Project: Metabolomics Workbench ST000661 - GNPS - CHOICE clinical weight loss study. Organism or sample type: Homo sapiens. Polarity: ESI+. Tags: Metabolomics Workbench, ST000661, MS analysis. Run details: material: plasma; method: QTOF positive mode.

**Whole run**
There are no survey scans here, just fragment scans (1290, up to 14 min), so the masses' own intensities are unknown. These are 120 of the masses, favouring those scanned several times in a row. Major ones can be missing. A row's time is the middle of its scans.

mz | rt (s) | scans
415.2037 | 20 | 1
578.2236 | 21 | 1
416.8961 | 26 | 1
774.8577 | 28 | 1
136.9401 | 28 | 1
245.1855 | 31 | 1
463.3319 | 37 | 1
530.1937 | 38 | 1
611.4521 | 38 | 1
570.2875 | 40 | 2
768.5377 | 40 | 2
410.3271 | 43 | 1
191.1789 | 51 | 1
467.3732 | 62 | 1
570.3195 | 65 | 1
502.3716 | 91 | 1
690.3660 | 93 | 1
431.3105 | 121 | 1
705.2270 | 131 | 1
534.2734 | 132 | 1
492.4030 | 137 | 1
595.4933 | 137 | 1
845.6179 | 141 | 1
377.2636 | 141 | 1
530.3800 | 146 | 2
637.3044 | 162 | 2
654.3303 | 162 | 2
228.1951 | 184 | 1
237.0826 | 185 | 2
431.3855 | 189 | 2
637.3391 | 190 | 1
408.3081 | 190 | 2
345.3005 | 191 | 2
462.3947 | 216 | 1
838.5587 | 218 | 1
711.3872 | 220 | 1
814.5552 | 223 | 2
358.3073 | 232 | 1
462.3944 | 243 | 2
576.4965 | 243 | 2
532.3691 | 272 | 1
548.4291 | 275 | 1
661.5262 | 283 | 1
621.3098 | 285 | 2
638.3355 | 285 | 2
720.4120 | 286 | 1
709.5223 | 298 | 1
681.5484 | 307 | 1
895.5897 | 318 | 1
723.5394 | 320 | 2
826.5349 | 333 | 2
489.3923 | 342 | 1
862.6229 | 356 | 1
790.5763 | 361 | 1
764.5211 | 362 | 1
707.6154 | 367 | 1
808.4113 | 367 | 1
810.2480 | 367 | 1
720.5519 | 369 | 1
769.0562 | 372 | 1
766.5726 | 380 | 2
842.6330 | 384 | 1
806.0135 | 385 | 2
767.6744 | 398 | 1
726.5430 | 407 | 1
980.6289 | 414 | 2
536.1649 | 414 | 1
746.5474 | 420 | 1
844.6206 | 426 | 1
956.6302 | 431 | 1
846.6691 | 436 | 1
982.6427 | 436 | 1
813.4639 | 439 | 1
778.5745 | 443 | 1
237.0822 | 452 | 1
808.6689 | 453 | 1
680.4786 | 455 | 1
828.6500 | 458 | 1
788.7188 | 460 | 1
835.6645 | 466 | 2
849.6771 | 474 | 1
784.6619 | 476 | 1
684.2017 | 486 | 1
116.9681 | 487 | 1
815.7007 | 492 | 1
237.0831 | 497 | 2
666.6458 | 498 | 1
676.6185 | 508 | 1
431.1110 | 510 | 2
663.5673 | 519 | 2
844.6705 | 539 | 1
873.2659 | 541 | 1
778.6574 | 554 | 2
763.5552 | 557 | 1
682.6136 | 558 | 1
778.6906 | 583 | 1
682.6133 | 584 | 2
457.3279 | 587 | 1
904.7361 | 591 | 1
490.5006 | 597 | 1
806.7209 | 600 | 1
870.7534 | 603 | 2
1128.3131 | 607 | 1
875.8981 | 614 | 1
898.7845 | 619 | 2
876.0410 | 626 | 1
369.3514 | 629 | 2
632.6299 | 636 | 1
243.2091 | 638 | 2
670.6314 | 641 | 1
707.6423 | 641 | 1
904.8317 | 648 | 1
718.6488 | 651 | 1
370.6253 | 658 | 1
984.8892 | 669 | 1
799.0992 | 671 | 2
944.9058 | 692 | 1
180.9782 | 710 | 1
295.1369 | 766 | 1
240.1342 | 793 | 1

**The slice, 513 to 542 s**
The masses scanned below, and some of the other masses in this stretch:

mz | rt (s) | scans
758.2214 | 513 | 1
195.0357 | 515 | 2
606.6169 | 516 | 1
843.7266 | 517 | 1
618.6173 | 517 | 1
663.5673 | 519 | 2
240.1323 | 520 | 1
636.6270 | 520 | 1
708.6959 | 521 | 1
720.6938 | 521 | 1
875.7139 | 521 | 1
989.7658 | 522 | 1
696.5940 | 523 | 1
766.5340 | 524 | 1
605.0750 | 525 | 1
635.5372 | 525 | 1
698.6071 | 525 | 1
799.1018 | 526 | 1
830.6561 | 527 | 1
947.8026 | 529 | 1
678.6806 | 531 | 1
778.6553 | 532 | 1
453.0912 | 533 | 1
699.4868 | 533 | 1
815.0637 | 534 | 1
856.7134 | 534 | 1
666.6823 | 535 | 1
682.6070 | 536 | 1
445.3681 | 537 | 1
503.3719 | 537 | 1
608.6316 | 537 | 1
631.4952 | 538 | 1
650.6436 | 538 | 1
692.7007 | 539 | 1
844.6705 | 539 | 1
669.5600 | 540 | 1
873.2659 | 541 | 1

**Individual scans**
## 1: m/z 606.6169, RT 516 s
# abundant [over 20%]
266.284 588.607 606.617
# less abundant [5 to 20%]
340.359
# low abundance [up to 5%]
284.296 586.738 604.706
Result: Composition C40H80NO2+; not identified further.
Fragment ions:
- 606.617: C40H80NO2+ (precursor)
- 588.607: C40H78NO+ loss of H2O
- 340.359: C22H46NO+
- 284.296: C18H38NO+
- 266.284: C18H36N+

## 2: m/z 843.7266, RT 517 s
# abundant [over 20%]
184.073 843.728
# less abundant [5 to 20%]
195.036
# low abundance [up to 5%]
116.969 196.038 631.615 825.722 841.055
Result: sphingomyelin; SM 44:1;O2; C49H99N2O6P; [M+H]+.
Fragment ions:
- 843.728: C49H100N2O6P+ (precursor)
- 184.073: C5H15NO4P+

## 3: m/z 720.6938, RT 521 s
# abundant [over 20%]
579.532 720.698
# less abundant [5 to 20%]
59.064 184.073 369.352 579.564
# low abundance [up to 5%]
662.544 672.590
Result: Candidate ion formulas, none certain: C45H90N3O3+ 0.09. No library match.

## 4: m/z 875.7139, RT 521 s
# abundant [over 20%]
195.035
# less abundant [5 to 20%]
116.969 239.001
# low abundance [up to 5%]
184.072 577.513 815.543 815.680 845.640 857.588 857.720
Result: Best ion formula, uncertain: C55H96NaO6+. Another ion of the same compound would help confirm this.

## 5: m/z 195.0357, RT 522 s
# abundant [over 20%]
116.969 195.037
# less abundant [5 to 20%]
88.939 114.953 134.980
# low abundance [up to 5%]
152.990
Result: Likely inorganic or metal-containing ion.

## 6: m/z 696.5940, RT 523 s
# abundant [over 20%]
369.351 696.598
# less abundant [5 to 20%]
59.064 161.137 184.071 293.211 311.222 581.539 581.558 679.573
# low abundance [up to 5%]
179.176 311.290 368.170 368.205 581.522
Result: Best ion formula, uncertain: C45H78NO4+. A better scan would help confirm this.
Fragment ions:
- 696.598: C45H78NO4+ (precursor)
- 369.351: C27H45+
- 311.222: C18H31O4+
- 293.211: C18H29O3+

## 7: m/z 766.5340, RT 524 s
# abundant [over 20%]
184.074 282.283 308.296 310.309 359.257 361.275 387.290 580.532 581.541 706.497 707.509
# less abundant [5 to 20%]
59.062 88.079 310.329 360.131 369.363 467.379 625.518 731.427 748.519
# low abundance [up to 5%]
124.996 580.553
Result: Formula only (level 4): ion C43H77NO8P+; adduct uncertain.
Fragment ions:
- 706.497: C41H71O7P+•
- 625.518: C41H69O4+
- 580.532: C36H70NO4+
- 387.290: C25H39O3+
- 361.275: C23H37O3+
- 359.257: C23H35O3+
- 308.296: C20H38NO+
- 184.074: C5H15NO4P+

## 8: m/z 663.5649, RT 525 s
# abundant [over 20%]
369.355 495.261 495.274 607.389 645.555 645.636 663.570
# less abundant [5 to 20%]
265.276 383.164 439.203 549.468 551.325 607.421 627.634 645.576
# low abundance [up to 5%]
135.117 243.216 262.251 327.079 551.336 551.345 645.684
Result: Losses from the precursor: H2O to 645.555. Fragments with one fitting formula: 135.117 C10H15+. No formula scored well. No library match.

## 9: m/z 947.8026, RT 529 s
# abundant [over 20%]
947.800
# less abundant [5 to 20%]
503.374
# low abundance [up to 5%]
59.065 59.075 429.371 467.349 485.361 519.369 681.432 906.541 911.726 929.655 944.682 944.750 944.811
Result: Best ion formula, uncertain: C57H107N2O8+. Another ion of the same compound would help confirm this.
Fragment ions:
- 947.800: C57H107N2O8+ (precursor)
- 519.369: C31H51O6+
- 503.374: C31H51O5+
- 429.371: C29H49O2+

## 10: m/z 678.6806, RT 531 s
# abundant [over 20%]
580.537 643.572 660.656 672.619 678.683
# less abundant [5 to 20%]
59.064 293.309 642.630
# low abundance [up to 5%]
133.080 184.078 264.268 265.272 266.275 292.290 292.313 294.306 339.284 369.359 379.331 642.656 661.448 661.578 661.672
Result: Likely inorganic or metal-containing ion.

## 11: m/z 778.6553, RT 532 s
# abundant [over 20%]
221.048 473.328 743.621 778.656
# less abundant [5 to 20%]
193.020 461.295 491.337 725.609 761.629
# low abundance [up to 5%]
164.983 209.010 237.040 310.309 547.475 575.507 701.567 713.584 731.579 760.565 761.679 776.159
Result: Losses from the precursor: NH3 to 761.629, H2O + NH3 to 743.621. No formula scored well. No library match.

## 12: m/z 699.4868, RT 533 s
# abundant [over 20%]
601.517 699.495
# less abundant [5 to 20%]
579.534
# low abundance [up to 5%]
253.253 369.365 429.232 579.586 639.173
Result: Candidate ion formulas, none certain: C39H73O6P2+ 0.49. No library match.

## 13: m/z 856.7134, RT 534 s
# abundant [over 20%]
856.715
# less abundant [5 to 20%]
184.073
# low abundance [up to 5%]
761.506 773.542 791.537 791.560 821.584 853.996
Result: Lipid: PC O-42:2 (C50H98NO7P, [M+H]+).
Fragment ions:
- 856.715: C50H99NO7P+ (precursor)
- 184.073: C5H15NO4P+

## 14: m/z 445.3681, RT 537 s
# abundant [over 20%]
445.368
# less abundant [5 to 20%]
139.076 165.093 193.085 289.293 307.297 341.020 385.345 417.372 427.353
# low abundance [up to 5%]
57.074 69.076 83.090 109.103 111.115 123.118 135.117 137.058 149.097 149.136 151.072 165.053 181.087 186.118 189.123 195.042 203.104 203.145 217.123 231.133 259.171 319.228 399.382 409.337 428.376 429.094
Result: Composition C29H49O3+; not identified further. A better scan would help confirm this.

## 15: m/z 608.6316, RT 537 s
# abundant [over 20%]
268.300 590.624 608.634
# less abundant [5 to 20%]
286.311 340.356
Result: Likely formula C40H81NO2 ([M+H]+, ion C40H82NO2+).
Fragment ions:
- 608.634: C40H82NO2+ (precursor)
- 590.624: C40H80NO+ loss of H2O
- 340.356: C22H46NO+
- 286.311: C18H40NO+
- 268.300: C18H38N+

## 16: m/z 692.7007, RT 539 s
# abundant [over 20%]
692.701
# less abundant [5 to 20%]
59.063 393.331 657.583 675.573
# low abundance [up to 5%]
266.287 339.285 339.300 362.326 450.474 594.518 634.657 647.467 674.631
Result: Likely inorganic or metal-containing ion. A better scan would help confirm this.

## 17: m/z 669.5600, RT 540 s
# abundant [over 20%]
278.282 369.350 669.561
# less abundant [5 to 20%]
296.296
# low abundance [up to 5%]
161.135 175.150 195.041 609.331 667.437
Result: A weak lead: CE 18:3, C45H74O2, [M+Na]+. A better scan would help confirm this.
Fragment ions:
- 669.561: C45H74NaO2+ (precursor)
- 195.041: C11H8NaO2+

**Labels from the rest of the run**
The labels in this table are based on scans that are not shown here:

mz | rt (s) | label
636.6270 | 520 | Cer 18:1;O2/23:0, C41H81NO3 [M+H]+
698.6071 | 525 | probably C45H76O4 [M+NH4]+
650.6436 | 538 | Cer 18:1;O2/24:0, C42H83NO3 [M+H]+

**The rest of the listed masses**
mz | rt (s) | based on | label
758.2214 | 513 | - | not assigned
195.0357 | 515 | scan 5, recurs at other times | probably an inorganic or metal-containing ion (perhaps background, or a peak's tail)
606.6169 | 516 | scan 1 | C40H80NO2+
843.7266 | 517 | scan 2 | SM 44:1;O2, C49H99N2O6P [M+H]+
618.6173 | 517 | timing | probably [M+H-H2O]+ of the molecule that gives 636.6270 (Cer 18:1;O2/23:0)
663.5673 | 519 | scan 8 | not assigned
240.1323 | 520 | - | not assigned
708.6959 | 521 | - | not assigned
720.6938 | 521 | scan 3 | not assigned
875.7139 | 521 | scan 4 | tentatively C55H96NaO6+
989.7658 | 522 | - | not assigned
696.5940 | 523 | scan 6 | tentatively C45H78NO4+
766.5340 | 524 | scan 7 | C43H77NO8P+
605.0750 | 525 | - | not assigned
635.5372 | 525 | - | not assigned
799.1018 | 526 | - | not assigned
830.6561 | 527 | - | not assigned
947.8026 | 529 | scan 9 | tentatively C57H107N2O8+
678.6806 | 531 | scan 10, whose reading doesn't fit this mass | not assigned
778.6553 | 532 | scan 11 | not assigned
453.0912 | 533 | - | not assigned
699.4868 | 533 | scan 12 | not assigned
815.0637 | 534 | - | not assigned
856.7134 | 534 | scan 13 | PC O-42:2, C50H98NO7P [M+H]+
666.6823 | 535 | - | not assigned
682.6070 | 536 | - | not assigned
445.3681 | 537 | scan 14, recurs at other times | probably C29H49O3+ (perhaps background, or a peak's tail)
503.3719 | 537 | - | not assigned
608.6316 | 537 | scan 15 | probably C40H81NO2 [M+H]+
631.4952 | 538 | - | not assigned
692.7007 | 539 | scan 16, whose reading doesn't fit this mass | not assigned
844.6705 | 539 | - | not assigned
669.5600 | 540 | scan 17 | tentatively CE 18:3, C45H74O2 [M+Na]+
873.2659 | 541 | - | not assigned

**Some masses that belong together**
- At 520 s, 2 masses probably come from one molecule, Cer 18:1;O2/23:0 (C41H81NO3): 636.6270 [M+H]+ and 618.6173 [M+H-H2O]+.